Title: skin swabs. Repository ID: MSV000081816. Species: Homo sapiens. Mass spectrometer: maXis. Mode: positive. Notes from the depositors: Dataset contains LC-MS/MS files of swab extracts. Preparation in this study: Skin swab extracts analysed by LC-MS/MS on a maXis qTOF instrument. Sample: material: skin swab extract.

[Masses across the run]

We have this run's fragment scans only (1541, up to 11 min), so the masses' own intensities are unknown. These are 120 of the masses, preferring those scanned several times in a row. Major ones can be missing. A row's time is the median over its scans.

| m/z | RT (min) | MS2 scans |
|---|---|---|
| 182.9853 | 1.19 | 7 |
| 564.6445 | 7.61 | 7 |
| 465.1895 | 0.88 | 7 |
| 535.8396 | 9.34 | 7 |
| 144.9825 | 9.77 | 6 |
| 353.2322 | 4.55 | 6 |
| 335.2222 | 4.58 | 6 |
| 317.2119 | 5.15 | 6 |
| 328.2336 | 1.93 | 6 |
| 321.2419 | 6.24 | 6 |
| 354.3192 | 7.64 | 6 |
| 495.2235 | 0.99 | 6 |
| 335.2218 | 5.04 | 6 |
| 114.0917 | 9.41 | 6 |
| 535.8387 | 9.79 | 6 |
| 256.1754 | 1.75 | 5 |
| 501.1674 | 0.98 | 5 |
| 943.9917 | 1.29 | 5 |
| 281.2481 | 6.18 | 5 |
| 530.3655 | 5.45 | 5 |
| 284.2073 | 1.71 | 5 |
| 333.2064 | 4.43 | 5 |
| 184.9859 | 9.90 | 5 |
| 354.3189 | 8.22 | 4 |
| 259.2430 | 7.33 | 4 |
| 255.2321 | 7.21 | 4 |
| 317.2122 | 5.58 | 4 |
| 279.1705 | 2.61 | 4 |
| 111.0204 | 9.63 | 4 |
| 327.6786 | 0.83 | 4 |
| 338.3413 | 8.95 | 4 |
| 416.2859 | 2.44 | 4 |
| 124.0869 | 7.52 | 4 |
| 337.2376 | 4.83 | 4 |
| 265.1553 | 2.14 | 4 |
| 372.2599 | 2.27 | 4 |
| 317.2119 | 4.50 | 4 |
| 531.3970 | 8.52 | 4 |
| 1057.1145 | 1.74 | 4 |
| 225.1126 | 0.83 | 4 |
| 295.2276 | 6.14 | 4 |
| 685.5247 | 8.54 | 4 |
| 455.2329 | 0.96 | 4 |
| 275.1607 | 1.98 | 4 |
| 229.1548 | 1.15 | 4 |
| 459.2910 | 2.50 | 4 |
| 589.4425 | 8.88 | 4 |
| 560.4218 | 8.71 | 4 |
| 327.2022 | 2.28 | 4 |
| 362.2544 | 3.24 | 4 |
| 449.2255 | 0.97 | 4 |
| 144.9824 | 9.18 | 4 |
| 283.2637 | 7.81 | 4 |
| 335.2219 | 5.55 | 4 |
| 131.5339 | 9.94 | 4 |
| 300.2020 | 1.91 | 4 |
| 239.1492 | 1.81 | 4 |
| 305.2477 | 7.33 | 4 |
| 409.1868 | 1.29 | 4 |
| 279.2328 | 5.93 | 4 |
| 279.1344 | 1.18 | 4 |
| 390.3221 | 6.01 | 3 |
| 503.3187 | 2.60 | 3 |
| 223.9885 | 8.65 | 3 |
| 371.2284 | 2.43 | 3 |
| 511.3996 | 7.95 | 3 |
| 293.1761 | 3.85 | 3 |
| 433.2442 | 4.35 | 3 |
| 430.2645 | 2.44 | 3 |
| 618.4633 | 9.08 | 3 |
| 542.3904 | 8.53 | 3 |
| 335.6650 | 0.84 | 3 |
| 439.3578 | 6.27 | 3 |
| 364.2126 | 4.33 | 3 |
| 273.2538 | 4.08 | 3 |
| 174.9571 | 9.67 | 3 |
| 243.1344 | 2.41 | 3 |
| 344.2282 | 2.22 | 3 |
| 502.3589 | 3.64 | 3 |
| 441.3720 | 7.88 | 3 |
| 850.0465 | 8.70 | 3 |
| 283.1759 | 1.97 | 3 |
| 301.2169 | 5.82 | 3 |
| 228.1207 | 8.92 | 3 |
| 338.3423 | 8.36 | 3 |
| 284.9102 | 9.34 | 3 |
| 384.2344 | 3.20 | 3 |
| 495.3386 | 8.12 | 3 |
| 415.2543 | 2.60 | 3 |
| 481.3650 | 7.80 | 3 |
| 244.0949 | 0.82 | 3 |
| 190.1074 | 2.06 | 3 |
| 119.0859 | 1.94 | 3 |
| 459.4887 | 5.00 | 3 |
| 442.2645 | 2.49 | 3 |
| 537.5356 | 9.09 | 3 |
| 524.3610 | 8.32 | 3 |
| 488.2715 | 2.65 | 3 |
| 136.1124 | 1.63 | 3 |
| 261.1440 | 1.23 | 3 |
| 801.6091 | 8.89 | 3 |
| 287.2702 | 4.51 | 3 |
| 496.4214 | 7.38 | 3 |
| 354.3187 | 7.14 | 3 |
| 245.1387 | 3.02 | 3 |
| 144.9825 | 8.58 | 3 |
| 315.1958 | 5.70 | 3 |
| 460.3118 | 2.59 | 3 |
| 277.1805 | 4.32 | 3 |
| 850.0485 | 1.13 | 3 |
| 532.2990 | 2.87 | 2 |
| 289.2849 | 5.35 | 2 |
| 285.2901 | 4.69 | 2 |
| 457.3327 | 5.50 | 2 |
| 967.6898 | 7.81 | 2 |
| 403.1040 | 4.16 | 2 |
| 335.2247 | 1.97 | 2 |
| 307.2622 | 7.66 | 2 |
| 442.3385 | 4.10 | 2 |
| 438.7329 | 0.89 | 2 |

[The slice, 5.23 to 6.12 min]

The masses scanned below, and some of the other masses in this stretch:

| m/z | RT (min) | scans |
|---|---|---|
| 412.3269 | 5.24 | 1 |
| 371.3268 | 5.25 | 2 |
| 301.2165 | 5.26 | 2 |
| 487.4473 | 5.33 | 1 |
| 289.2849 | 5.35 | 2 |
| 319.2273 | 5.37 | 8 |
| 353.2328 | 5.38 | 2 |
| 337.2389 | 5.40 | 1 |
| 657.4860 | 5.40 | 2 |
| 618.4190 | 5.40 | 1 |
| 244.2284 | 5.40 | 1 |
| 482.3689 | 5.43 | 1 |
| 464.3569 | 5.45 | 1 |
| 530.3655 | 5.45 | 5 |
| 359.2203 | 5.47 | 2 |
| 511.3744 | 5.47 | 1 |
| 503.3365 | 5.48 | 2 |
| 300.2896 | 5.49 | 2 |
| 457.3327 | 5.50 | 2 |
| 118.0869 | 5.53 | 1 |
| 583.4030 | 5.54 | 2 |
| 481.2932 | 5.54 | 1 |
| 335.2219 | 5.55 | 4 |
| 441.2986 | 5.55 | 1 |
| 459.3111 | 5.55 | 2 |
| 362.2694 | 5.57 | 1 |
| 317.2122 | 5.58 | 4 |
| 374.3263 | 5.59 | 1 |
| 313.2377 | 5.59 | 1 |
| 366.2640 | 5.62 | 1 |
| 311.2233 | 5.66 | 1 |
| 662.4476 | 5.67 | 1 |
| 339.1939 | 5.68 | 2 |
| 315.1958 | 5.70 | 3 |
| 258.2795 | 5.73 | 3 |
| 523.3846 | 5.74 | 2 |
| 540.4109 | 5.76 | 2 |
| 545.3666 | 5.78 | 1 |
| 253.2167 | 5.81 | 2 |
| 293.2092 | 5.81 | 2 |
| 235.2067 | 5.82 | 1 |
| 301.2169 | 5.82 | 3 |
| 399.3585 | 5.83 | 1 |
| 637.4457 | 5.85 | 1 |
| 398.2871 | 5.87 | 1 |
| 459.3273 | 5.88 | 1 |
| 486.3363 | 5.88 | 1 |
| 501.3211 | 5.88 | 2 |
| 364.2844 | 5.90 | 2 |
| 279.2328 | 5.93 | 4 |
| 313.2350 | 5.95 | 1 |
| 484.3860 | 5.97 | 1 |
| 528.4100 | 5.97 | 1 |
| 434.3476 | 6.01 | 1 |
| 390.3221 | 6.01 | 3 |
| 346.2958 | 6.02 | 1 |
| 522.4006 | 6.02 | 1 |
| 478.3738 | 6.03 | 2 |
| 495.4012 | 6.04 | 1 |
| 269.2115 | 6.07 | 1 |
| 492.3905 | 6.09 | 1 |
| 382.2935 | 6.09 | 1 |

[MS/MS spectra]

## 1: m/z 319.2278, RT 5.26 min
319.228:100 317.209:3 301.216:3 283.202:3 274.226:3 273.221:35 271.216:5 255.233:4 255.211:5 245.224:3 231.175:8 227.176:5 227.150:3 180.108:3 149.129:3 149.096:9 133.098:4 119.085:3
Composition C20H31O3+; not identified further.
Candidates for C20H30O3 [M+H]+, with the chance of each:
Isosteviol, CC12CCC3C(CCC4C(C)(C(=O)O)CCCC34C)(CC1=O)C2 (0.20)
CC(C)C1=C(O)CC2=C(CCC3C(C)(C)CCCC23C(=O)O)C1 (0.04)
none of these (0.76)
Annotated peaks:
119.085 C9H11+
149.096 C10H13O+
231.175 C16H23O+
245.224 C18H29+
255.211 C19H27+
273.221 C19H29O+
301.216 C20H29O2+
319.228 precursor

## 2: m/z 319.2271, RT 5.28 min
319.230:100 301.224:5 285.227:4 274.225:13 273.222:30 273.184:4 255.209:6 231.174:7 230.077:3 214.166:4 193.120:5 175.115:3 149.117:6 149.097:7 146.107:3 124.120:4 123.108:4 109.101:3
Composition C20H31O3+; not identified further.
Candidates for C20H30O3 [M+H]+, with the chance of each:
Isosteviol, CC12CCC3C(CCC4C(C)(C(=O)O)CCCC34C)(CC1=O)C2 (0.17)
CC1(C(=O)O)CCCC2(C)C1CCC13CC4C(CC21)C4(C)C3O (0.03)
none of these (0.80)
Annotated peaks:
109.101 C8H13+
149.097 C10H13O+
149.117 C7H17O3+
231.174 C16H23O+
255.209 C19H27+
273.184 C18H25O2+
273.222 C19H29O+
319.230 precursor

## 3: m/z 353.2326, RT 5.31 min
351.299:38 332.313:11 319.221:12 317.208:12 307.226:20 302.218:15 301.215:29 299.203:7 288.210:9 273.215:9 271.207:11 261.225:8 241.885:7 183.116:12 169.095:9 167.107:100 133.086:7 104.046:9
Ion formula probably C20H33O5+.
Annotated peaks:
167.107 C10H15O2+
183.116 C14H15+
271.207 C19H27O+
299.203 C20H27O2+
307.226 C19H31O3+
317.208 C20H29O3+

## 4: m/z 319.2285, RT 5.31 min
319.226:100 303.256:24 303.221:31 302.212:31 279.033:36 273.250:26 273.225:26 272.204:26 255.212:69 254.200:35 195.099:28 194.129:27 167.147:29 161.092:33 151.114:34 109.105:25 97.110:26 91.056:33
Ion formula probably C20H31O3+. Some main peaks are unassigned, so the spectrum may be mixed.

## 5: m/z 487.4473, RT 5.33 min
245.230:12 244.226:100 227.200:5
Tentatively N-lauroylethanolamine, CCCCCCCCCCCC(=O)NCCO or a related isomer (C14H29NO2, [2M+H]+). Another ion of the same compound would help confirm this.
Annotated peaks:
227.200 C14H27O2+
244.226 C14H30NO2+

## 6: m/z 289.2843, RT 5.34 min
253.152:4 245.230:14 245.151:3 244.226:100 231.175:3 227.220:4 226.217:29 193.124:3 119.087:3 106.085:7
Losses from the precursor: C2H7N to 244.226. By mass alone: 106.085 C4H12NO2+. Candidate ion formulas, none certain: C16H37N2O2+ 0.26.

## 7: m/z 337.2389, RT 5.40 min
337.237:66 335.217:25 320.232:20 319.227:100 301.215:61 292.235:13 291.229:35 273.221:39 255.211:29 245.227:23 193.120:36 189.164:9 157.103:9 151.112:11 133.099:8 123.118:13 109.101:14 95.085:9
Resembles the [M+H]+ spectrum of a known compound (C=CC1(C)CC(O)C2(CCC3C(C)(C(=O)O)CCCC3(C)C2=O)C1, m/z 335.2217); the precursor differs by +H2. Likely C20H32O4, observed as [M+H]+. The link is tentative.
Annotated peaks:
109.101 C8H13+
123.118 C9H15+
151.112 C10H15O+
189.164 C14H21+
193.120 C12H17O2+
245.227 C18H29+
255.211 C19H27+
273.221 C19H29O+
291.229 C19H31O2+
301.215 C20H29O2+
319.227 C20H31O3+
337.237 precursor

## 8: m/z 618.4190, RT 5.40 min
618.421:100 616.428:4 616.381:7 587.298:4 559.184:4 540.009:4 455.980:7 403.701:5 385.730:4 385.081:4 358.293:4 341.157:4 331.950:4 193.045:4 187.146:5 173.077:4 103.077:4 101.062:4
Ion formula probably C30H61NNaO10+. Another ion of the same compound would help confirm this.

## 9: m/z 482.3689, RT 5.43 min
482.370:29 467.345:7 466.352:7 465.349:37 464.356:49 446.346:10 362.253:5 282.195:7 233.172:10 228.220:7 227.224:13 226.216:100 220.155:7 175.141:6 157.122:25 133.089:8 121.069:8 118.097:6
Ion formula probably C24H52NO8+. Another ion of the same compound would help confirm this.
Annotated peaks:
157.122 C9H17O2+
220.155 C10H22NO4+
226.216 C14H28NO+
233.172 C12H25O4+
446.346 C24H48NO6+
464.356 C24H50NO7+
482.370 precursor

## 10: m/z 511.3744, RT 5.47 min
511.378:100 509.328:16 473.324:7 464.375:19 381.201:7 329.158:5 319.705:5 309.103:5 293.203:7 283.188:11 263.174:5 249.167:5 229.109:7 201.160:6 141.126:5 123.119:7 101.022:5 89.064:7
Unknown.

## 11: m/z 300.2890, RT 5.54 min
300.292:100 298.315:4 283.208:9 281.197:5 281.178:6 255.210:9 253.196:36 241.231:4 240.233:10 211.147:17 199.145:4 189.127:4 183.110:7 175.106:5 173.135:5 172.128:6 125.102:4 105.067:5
Ion formula probably C18H38NO2+.

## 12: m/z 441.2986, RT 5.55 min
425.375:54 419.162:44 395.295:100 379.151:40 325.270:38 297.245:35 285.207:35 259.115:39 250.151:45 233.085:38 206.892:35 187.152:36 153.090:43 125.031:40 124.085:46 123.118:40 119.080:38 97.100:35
Ion formula probably C28H41O4+. Another ion of the same compound would help confirm this. Some main peaks are unassigned, so the spectrum may be mixed.

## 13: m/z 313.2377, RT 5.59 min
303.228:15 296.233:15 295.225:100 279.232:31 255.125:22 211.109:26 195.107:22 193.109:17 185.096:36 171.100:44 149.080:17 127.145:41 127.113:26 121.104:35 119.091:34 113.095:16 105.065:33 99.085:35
Likely formula C18H32O4 ([M+H]+, ion C18H33O4+).

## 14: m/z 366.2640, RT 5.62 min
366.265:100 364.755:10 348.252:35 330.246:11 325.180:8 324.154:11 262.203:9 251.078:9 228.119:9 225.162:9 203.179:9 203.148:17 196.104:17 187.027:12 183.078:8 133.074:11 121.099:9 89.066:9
Losses from the precursor: H2O to 348.252, 2 H2O to 330.246.

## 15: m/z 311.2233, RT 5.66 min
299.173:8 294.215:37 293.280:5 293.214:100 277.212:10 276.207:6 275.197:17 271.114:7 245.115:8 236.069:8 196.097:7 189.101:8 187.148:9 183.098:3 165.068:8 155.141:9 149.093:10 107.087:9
A weak lead: FA 18:3;O2, C18H30O4, [M+H]+. A better scan would help confirm this.
Annotated peaks:
107.087 C8H11+
293.214 C18H29O3+

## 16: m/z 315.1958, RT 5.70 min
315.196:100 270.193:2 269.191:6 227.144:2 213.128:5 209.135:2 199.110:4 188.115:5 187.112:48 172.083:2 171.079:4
C20H26O3, seen as [M+H]+. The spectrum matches 1,4a-dimethyl-9-oxo-7-propan-2-yl-3,4,10,10a-tetrahydro-2H-phenanthrene-1-carboxylic acid, OC(=O)C1(C)CCCC2(C)c3ccc(C(C)C)cc3C(=O)CC12 (MSI level 2). (Lipids and lipid-like molecules / Prenol lipids).
Annotated peaks:
171.079 C12H11O+
187.112 C13H15O+
199.110 C14H15O+
209.135 C16H17+
213.128 C15H17O+
227.144 C16H19O+
269.191 C19H25O+
315.196 precursor

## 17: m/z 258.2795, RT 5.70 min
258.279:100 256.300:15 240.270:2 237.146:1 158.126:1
Ion formula probably C16H36NO+.

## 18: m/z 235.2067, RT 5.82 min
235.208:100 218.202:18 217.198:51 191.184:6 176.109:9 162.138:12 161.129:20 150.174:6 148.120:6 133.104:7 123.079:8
Ion formula probably C16H27O+. Another ion of the same compound would help confirm this.
Annotated peaks:
123.079 C8H11O+
217.198 C16H25+
235.208 precursor

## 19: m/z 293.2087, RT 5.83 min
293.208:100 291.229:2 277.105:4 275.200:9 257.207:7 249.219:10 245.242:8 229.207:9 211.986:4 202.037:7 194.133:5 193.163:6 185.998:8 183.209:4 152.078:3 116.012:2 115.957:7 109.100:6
Ion formula probably C16H30NaO3+. Another ion of the same compound would help confirm this.

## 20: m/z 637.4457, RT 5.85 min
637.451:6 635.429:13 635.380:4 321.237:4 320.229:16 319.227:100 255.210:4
Composition C40H61O6+; not identified further. A better scan would help confirm this.
Annotated peaks:
319.227 C20H31O3+
637.451 precursor

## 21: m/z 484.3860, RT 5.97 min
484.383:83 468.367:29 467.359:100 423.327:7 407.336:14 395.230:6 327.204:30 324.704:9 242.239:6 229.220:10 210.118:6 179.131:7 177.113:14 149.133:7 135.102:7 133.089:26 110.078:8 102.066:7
Composition C24H54NO8+; not identified further. Likely class: Organooxygen compounds. A better scan would help confirm this.
Annotated peaks:
135.102 C6H15O3+
149.133 C11H17+
177.113 C8H17O4+
327.204 C14H31O8+
407.336 C22H47O6+
423.327 C22H47O7+
467.359 C24H51O8+
484.383 precursor

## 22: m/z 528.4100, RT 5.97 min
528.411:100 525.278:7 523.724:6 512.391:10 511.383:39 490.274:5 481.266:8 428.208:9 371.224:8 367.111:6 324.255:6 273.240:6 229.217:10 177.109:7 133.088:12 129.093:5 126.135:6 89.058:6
Ion formula probably C26H58NO9+.

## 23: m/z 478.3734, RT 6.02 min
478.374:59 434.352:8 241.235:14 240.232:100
Ion formula probably C25H52NO7+.
Candidates for C25H51NO7 [M+H]+, with the chance of each:
CCCCCCCCCCCCN(C=O)CCOCCOCCOCCOCCOCCO (in silico) (0.20)
none of these (0.80)
Annotated peaks:
240.232 C15H30NO+
434.352 C23H48NO6+
478.374 precursor

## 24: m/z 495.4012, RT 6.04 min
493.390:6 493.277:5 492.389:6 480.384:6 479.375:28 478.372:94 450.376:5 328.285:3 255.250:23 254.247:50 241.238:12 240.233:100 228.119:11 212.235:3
Losses from the precursor: NH3 to 478.372.

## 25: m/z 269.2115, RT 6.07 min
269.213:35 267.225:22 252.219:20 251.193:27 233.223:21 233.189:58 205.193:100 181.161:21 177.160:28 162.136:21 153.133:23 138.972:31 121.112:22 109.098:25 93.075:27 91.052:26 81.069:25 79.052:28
Ion formula probably C16H29O3+. A better scan would help confirm this. Some main peaks are unassigned, so the spectrum may be mixed.

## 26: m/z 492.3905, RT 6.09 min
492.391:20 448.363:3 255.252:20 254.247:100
Ion formula probably C26H54NO7+.
Annotated peaks:
254.247 C16H32NO+
492.391 precursor

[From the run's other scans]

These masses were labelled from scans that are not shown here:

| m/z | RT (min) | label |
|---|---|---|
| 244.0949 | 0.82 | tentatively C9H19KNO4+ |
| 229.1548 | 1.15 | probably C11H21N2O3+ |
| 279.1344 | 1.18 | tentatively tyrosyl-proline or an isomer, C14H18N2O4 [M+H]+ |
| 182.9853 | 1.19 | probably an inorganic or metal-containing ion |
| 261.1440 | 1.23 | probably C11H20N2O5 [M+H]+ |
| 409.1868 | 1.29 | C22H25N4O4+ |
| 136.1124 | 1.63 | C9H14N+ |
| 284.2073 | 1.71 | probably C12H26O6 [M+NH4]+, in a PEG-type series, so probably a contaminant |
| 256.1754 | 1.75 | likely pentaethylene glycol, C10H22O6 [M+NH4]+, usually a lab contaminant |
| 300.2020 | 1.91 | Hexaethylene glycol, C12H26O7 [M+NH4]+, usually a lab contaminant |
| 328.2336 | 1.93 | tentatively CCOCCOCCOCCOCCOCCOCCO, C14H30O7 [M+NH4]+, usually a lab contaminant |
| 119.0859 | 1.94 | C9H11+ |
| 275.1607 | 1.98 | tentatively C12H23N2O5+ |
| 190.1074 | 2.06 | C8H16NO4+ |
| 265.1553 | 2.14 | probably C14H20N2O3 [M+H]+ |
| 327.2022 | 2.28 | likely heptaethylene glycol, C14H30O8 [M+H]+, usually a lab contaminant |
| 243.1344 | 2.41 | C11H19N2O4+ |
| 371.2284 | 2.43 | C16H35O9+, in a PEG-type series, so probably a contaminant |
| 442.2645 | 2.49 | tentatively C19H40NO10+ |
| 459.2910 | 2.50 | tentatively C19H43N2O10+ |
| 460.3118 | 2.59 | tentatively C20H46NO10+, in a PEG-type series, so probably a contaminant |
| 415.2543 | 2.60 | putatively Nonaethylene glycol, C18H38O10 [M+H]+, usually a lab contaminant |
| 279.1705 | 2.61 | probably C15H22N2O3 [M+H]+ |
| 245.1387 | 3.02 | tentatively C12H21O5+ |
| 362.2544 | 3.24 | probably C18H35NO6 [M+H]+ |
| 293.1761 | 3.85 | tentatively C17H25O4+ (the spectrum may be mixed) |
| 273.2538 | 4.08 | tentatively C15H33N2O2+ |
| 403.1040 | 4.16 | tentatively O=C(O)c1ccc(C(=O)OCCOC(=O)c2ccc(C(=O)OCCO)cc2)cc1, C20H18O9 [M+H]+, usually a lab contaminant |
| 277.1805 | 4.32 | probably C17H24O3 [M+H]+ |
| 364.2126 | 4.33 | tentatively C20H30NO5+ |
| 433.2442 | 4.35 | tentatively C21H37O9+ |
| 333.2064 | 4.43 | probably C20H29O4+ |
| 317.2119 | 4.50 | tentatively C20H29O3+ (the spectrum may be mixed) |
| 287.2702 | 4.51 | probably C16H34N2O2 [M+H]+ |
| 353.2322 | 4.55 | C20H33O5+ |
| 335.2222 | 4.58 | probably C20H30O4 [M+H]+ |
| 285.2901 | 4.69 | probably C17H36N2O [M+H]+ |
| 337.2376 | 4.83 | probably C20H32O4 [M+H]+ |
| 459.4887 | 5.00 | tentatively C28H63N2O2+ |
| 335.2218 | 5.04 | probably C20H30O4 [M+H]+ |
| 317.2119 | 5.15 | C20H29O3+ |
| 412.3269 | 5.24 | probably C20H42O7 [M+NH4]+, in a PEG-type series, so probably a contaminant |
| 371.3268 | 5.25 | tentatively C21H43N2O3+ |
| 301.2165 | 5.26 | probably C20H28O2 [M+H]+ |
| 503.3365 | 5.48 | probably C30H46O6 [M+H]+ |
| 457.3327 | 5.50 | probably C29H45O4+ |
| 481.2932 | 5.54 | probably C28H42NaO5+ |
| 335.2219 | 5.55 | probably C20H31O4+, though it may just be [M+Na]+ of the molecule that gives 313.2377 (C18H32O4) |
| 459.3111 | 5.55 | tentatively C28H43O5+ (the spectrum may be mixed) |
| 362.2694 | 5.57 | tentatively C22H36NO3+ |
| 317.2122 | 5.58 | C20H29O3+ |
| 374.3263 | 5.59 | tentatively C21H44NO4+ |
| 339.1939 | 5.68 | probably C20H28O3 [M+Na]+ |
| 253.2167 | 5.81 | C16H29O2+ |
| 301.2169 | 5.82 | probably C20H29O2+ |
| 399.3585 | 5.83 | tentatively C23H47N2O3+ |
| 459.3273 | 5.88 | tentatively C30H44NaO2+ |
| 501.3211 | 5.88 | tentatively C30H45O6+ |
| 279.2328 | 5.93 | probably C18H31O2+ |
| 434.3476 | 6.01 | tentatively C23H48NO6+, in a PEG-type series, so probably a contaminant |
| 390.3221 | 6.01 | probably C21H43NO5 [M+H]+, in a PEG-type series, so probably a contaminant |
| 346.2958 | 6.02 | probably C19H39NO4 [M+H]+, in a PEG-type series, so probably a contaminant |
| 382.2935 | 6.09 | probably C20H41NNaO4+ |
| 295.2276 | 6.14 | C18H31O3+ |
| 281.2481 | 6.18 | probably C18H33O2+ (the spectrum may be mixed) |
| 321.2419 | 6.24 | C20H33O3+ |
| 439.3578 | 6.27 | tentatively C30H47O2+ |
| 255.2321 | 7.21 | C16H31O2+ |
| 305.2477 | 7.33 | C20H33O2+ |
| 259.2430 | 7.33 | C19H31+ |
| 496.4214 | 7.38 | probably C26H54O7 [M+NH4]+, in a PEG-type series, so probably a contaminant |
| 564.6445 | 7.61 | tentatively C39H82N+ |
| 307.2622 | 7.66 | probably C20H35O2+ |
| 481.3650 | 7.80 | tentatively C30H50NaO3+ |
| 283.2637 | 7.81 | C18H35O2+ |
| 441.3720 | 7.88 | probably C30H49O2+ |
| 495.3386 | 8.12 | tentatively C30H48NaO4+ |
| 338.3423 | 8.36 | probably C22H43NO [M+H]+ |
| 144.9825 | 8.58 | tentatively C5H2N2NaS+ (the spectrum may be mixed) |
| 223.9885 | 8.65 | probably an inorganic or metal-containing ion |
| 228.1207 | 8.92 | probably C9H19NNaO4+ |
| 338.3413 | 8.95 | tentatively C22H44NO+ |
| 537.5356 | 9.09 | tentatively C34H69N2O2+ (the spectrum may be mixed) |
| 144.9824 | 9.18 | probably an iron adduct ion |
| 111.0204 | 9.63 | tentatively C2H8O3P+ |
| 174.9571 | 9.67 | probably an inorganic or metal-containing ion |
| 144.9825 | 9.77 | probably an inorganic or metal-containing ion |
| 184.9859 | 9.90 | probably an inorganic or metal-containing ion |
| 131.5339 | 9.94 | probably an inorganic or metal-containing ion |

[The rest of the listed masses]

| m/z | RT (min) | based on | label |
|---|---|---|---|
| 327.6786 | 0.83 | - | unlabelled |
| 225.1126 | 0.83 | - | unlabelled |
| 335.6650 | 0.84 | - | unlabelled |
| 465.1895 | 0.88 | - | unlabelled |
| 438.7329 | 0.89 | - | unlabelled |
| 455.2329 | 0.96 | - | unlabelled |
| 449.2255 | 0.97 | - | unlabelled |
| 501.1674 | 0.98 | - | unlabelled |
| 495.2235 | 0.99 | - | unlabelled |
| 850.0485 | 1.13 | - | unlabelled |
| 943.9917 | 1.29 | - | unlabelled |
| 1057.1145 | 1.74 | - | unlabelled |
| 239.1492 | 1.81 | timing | probably [M+H]+ of the molecule that gives 256.1754 (likely pentaethylene glycol), usually a lab contaminant |
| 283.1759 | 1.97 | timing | probably [M+H]+ of the molecule that gives 300.2020 (Hexaethylene glycol), usually a lab contaminant |
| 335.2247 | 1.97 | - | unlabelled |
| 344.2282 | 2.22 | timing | probably [M+NH4]+ of the molecule that gives 327.2022 (likely heptaethylene glycol), usually a lab contaminant |
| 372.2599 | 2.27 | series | probably an ethoxylated polymer, one of a series with steps of C2H4O |
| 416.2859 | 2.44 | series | probably an ethoxylated polymer, one of a series with steps of C2H4O |
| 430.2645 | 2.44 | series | probably an ethoxylated polymer, one of a series with steps of C2H4O |
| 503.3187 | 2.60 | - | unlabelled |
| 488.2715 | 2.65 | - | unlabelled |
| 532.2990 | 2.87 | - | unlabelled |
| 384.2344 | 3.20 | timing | probably [M+Na]+ of the molecule that gives 362.2544 (C18H35NO6) |
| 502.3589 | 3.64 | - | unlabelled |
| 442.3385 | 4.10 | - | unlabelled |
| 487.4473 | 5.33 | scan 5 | tentatively N-lauroylethanolamine or an isomer, C14H29NO2 [2M+H]+ |
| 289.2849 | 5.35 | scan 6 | unlabelled |
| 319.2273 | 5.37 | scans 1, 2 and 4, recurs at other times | C20H31O3+ (perhaps background, or a peak's tail) |
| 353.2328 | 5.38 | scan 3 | tentatively C20H33O5+ |
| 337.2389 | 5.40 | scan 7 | probably C20H32O4 [M+H]+ |
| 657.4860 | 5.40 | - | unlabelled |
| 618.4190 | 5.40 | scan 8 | tentatively C30H61NNaO10+ |
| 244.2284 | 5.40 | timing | probably [M+H]+ of the molecule that gives 487.4473 (tentatively N-lauroylethanolamine or an isomer) |
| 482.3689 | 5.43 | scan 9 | tentatively C24H52NO8+ |
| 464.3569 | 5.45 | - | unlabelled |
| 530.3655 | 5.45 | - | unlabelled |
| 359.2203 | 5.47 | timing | probably [M+Na]+ of the molecule that gives 337.2389 (C20H32O4) |
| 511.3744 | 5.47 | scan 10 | unlabelled |
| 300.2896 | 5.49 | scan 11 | tentatively C18H38NO2+ |
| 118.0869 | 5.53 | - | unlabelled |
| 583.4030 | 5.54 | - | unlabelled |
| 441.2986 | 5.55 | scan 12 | tentatively C28H41O4+ (the spectrum may be mixed) |
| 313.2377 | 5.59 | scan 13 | probably C18H32O4 [M+H]+ |
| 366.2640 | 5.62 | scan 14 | unlabelled |
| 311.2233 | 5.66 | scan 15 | tentatively FA 18:3;O2, C18H30O4 [M+H]+ |
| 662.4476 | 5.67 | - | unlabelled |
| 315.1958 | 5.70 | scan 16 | putatively 1,4a-dimethyl-9-oxo-7-propan-2-yl-3,4,10,10a-tetrahydro-2H-phenanthrene-1-carboxylic acid, C20H26O3 [M+H]+ |
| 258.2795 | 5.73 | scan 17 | tentatively C16H36NO+ |
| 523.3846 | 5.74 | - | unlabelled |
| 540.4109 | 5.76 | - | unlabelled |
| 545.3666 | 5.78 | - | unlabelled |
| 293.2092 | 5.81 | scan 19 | tentatively C16H30NaO3+ |
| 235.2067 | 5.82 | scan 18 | tentatively C16H27O+ |
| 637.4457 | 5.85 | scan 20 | probably C40H61O6+ |
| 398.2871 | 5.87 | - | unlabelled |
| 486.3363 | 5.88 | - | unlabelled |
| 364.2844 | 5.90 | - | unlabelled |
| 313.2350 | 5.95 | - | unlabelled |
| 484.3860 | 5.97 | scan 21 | probably C24H54NO8+ |
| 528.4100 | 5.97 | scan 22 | tentatively C26H58NO9+ |
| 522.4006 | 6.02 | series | probably an ethoxylated polymer, one of a series with steps of C2H4O |
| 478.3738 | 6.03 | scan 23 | tentatively C25H52NO7+, in a PEG-type series, so probably a contaminant |
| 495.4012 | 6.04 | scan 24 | unlabelled |
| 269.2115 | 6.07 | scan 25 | tentatively C16H29O3+ (the spectrum may be mixed) |
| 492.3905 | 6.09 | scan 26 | tentatively C26H54NO7+ |
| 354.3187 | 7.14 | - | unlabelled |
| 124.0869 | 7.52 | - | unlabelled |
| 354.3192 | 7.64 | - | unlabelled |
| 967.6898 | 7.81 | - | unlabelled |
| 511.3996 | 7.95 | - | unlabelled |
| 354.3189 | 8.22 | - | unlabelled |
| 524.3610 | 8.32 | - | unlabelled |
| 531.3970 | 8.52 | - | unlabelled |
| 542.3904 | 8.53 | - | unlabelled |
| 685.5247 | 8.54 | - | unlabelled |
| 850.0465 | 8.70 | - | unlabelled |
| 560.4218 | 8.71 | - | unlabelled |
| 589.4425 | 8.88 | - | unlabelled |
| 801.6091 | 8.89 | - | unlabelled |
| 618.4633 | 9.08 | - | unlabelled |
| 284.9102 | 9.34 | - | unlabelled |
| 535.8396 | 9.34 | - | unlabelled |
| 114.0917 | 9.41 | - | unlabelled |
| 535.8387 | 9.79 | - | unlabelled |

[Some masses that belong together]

- At 1.75 min, 2 masses probably come from one molecule, likely pentaethylene glycol (C10H22O6), usually a lab contaminant: 256.1754 [M+NH4]+ and 239.1492 [M+H]+.
- At 1.91 min, 2 masses probably come from one molecule, Hexaethylene glycol (C12H26O7), usually a lab contaminant: 300.2020 [M+NH4]+ and 283.1759 [M+H]+.
- At 2.28 min, 2 masses probably come from one molecule, likely heptaethylene glycol (C14H30O8), usually a lab contaminant: 327.2022 [M+H]+ and 344.2282 [M+NH4]+.
- At 3.24 min, 2 masses probably come from one molecule, C18H35NO6: 362.2544 [M+H]+ and 384.2344 [M+Na]+.
- At 5.33 min, 2 masses probably come from one molecule, tentatively N-lauroylethanolamine or an isomer (C14H29NO2): 487.4473 [2M+H]+ and 244.2284 [M+H]+.
- At 5.40 min, 2 masses probably come from one molecule, C20H32O4: 337.2389 [M+H]+ and 359.2203 [M+Na]+.